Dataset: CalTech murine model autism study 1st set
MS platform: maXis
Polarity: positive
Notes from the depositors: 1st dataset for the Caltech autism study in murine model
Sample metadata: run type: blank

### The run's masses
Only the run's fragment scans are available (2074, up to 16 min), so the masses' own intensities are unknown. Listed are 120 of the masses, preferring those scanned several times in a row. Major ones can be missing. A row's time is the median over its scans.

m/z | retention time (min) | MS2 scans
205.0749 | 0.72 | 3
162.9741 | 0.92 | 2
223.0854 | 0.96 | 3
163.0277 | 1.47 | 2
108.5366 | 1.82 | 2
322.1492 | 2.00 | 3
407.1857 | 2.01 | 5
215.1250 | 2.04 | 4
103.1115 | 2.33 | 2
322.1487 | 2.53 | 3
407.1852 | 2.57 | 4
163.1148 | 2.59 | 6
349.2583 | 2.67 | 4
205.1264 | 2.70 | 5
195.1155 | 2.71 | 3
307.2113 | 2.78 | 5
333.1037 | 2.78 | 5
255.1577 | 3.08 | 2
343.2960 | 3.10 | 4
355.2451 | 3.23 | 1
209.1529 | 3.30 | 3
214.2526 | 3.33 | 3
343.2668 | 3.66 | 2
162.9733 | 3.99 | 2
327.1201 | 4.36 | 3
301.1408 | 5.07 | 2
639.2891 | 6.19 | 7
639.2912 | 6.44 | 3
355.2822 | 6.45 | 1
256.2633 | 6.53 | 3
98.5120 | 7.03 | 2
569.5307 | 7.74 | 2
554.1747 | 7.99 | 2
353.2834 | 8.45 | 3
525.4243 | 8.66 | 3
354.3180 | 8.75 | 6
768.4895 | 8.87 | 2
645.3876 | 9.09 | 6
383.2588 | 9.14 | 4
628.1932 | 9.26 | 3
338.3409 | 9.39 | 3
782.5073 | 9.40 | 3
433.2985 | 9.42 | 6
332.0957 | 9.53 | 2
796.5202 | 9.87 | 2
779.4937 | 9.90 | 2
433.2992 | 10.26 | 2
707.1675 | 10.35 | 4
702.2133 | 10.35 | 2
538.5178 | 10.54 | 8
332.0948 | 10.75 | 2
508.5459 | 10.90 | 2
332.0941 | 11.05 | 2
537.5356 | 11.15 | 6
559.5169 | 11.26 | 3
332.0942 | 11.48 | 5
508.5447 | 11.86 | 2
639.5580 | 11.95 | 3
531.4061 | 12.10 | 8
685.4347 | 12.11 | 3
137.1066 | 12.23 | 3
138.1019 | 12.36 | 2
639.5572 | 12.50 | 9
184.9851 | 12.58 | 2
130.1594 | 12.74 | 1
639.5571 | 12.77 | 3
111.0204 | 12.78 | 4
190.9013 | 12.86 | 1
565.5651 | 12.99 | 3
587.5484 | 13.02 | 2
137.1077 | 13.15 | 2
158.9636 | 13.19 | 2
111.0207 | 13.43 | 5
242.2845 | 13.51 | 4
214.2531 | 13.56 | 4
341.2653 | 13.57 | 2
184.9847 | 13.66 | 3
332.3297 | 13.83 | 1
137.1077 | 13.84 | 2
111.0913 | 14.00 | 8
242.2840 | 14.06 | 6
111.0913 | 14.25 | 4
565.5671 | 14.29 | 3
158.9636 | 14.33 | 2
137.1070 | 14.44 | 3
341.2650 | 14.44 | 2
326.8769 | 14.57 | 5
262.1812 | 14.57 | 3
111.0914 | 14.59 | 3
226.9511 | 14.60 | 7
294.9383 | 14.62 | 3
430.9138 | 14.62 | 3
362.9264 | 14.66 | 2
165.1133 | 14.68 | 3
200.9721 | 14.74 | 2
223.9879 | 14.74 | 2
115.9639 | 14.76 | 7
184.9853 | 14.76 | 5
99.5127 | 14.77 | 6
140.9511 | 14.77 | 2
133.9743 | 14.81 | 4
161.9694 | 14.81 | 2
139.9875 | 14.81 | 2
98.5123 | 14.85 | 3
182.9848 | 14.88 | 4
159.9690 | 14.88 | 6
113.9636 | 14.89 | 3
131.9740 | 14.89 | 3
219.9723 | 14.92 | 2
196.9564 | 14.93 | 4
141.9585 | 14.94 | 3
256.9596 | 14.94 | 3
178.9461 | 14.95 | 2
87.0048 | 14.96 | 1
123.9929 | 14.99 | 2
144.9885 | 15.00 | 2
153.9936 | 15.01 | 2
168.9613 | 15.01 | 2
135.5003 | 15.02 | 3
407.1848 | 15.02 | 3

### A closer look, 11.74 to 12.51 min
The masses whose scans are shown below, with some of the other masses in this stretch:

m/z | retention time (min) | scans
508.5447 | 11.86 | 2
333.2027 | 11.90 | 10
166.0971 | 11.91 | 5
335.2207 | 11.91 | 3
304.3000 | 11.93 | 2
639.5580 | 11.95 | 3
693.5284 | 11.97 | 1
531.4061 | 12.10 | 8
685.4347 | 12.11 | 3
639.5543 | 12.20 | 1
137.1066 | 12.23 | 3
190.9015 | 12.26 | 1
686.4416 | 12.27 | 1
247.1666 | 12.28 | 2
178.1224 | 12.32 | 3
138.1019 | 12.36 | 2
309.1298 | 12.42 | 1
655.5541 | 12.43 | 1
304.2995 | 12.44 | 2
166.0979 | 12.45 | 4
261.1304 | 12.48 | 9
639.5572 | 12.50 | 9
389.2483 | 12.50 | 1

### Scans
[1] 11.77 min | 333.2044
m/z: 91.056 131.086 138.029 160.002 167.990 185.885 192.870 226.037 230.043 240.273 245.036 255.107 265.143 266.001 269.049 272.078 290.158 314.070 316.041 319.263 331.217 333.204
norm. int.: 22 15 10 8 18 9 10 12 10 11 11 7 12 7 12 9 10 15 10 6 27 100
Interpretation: Precursor loses C5H8 to 265.143. Small ions: 138.029 C5H4N3O2+, 131.086 C10H11+. No confident formula. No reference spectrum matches.

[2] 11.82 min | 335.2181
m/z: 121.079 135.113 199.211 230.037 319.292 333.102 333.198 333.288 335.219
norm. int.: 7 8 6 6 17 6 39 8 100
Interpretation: Tentative composition C18H32NaO4+.

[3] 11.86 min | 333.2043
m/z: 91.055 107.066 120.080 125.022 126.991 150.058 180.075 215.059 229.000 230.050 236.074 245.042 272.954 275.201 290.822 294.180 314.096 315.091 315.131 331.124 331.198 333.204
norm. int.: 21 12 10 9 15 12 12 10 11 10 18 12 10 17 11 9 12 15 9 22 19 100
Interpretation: Small ions: 120.080 C8H10N+, 91.055 C7H7+. Often a marker: 120.080 (phenylalanine immonium), 91.055 (benzyl or tropylium); isomers are possible. No confident formula. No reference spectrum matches.

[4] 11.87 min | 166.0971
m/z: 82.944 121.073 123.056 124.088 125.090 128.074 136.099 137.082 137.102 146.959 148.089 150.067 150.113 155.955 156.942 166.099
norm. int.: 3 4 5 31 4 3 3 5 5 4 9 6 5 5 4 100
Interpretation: Candidate ion formulas, none certain: C8H12N3O+, score 0.53. The first would be C8H11N3O as [M+H]+. Assuming C8H12N3O+: fragments: 150.067 C7H8N3O+, 123.056 C6H7N2O+. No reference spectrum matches.

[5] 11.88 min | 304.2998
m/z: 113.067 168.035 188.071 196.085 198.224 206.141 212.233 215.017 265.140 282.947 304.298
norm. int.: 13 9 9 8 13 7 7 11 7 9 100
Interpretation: Tentative composition C21H38N+. A better scan would help confirm this.

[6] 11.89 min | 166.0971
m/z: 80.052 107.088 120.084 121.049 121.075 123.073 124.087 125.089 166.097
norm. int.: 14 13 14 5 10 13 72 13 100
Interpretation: Ion C8H12N3O+, likely [M+H]+ of C8H11N3O; structure open. A better scan would help confirm this. Confidence 0.78.
Peak assignments:
- 166.097 C8H12N3O+ precursor
- 124.087 C6H10N3+ (loss of C2H2O)
- 121.075 C7H9N2+ (loss of CH3NO)

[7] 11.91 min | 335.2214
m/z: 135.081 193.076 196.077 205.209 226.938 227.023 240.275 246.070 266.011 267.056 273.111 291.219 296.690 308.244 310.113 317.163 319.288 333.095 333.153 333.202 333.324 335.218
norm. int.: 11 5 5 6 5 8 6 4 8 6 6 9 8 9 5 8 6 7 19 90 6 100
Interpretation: Tentative composition C20H31O4+.

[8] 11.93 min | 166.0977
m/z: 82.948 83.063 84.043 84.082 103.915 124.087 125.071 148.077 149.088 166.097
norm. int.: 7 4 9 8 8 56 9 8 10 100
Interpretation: Ion C8H12N3O+, likely [M+H]+ of C8H11N3O; structure open. Confidence 0.95.
Peak assignments:
- 166.097 C8H12N3O+ precursor
- 125.071 C6H9N2O+ (loss of C2H3N)
- 124.087 C6H10N3+ (loss of C2H2O)
- 84.082 C5H10N+ (loss of C3H2N2O)
- 84.043 C4H6NO+ (loss of C4H6N2)
Ranked candidates for C8H11N3O [M+H]+:
- 0.07 CC(=O)Nc1cnc(C)nc1C (in silico)
- 0.07 N-(2,5-dimethylpyrimidin-4-yl)acetamide, CC(=O)Nc1nc(C)ncc1C (in silico)
- 0.06 N-(4,6-dimethylpyrimidin-2-yl)acetamide, CC(=O)Nc1nc(C)cc(C)n1
- 0.06 1-(4,6-dimethyl-1,3,5-triazin-2-yl)propan-2-one, CC(=O)Cc1nc(C)nc(C)n1
- 0.03 N-(2,6-dimethylpyrimidin-4-yl)acetamide, CC(=O)Nc1cc(C)nc(C)n1 (in silico)
- 0.71 not listed

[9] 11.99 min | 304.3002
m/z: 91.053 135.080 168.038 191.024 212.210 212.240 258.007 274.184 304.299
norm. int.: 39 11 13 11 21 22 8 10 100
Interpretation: Tentative composition C21H38N+.

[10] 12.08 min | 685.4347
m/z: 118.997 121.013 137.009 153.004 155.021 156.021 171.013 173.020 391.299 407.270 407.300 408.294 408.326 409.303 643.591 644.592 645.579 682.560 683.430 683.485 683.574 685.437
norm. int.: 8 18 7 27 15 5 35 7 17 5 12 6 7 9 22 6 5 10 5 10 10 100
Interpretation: Ion formula C42H63NaO4P+; adduct and structure open. Another ion of the same compound would help confirm this.

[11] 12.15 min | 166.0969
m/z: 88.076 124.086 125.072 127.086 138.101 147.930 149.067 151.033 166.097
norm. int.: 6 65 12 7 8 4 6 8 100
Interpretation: Ion C8H12N3O+, likely [M+H]+ of C8H11N3O; structure open. Confidence 0.86.
Peak assignments:
- 166.097 C8H12N3O+ precursor
- 138.101 C7H12N3+ (loss of CO)
- 127.086 C6H11N2O+ (loss of C2HN)
- 124.086 C6H10N3+ (loss of C2H2O)
- 88.076 C4H10NO+ (loss of C4H2N2)
Ranked candidates for C8H11N3O [M+H]+:
- 0.05 CC(=O)Nc1cc(C)cc(N)n1 (in silico)
- 0.04 CC(=O)Nc1nc(N)ccc1C (in silico)
- 0.03 CC(=O)Nc1ccc(C)c(N)n1 (in silico)
- 0.88 not listed

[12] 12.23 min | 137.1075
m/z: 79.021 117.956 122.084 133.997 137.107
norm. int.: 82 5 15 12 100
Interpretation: Tentative composition C8H13N2+. A better scan would help confirm this.

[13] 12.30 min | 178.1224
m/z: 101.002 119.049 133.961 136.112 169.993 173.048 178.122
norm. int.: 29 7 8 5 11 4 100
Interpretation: Ion C11H16NO+, likely [M+H]+ of C11H15NO; structure open.

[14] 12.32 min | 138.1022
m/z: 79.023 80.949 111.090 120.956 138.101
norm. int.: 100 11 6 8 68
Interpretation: Tentative composition C7H12N3+. A better scan would help confirm this.

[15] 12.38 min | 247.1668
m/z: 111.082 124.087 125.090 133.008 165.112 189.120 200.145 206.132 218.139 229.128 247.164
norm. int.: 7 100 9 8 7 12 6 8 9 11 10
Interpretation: Ion formula C12H19N6+; adduct and structure open. A better scan would help confirm this. Confidence 0.97.
Peak assignments:
- 247.164 C12H19N6+ precursor
- 218.139 C11H16N5+ (loss of CH3N)
- 165.112 C8H13N4+ (loss of C4H6N2)
- 124.087 C6H10N3+

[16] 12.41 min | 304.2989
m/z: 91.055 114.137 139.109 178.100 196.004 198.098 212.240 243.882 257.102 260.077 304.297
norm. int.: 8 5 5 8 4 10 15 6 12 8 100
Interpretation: Tentative composition C21H38N+.

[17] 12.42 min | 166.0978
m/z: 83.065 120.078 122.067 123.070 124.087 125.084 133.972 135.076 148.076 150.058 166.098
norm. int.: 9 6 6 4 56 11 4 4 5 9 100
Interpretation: Ion C8H12N3O+, likely [M+H]+ of C8H11N3O; structure open. A better scan would help confirm this. Confidence 0.73.
Peak assignments:
- 166.098 C8H12N3O+ precursor
- 124.087 C6H10N3+ (loss of C2H2O)
Ranked candidates for C8H11N3O [M+H]+:
- 0.06 N-(2,5-dimethylpyrimidin-4-yl)acetamide, CC(=O)Nc1nc(C)ncc1C (in silico)
- 0.03 CC(=O)Nc1cnc(C)nc1C (in silico)
- 0.03 CC(=O)Nc1nc(C)cnc1C (in silico)
- 0.88 not listed

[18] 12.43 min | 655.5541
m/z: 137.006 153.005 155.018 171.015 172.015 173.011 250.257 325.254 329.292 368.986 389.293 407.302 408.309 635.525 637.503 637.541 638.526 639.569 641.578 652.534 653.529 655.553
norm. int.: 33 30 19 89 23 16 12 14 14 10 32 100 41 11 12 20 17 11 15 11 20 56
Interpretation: Precursor loses NH3 to 638.526, H2O to 637.541. No confident formula. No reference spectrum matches.

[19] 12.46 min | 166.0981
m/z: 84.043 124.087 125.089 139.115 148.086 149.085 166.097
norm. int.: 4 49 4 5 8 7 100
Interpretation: Ion C8H12N3O+, likely [M+H]+ of C8H11N3O; structure open. Confidence 0.96. Likely class: Organonitrogen compounds.
Peak assignments:
- 166.097 C8H12N3O+ precursor
- 148.086 C8H10N3+ (loss of H2O)
- 124.087 C6H10N3+ (loss of C2H2O)
Ranked candidates for C8H11N3O [M+H]+:
- 0.05 N-(4,6-dimethylpyrimidin-2-yl)acetamide, CC(=O)Nc1nc(C)cc(C)n1
- 0.05 N-(2,5-dimethylpyrimidin-4-yl)acetamide, CC(=O)Nc1nc(C)ncc1C (in silico)
- 0.90 not listed

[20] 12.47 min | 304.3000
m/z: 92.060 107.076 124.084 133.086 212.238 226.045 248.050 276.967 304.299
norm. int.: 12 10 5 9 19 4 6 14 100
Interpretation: Tentative composition C21H38N+. A better scan would help confirm this.

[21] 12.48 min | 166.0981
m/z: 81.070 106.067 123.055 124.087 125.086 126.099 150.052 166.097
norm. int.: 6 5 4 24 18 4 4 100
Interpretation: Ion C8H12N3O+, likely [M+H]+ of C8H11N3O; structure open. A better scan would help confirm this. Confidence 0.91.
Peak assignments:
- 166.097 C8H12N3O+ precursor
- 124.087 C6H10N3+ (loss of C2H2O)
- 123.055 C6H7N2O+ (loss of C2H5N)
- 81.070 C6H9+ (loss of C2H3N3O)

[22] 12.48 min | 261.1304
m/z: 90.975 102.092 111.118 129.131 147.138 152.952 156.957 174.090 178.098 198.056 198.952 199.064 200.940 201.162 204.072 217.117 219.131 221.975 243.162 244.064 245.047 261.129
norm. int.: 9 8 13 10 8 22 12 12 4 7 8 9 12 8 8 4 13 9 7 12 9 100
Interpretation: Small ions: 147.138 C8H19O2+. No confident formula. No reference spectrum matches.

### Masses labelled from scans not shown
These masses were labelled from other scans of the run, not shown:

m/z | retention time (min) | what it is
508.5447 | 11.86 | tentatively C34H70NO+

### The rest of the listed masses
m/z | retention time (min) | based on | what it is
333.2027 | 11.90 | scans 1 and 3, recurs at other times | no label (perhaps background, or a peak's tail)
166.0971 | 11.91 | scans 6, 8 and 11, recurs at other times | probably C8H11N3O [M+H]+ (perhaps background, or a peak's tail)
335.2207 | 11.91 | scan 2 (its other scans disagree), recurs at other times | tentatively C18H32NaO4+ (perhaps background, or a peak's tail)
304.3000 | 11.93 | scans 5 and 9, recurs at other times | tentatively C21H38N+ (perhaps background, or a peak's tail)
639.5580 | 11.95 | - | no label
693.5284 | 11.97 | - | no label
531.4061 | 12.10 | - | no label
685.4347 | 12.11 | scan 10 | probably C42H63NaO4P+
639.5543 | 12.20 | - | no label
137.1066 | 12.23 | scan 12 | tentatively C8H13N2+
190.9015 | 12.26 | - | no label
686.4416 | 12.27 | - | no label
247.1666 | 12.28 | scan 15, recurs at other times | probably C12H19N6+ (perhaps background, or a peak's tail)
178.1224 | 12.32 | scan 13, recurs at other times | probably C11H15NO [M+H]+ (perhaps background, or a peak's tail)
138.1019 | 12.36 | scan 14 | tentatively C7H12N3+
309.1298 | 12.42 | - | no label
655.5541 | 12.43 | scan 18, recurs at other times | no label (perhaps background, or a peak's tail)
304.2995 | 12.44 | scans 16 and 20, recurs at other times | tentatively C21H38N+ (perhaps background, or a peak's tail)
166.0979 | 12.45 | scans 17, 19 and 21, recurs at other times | probably C8H11N3O [M+H]+ (perhaps background, or a peak's tail)
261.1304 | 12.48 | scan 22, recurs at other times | no label (perhaps background, or a peak's tail)
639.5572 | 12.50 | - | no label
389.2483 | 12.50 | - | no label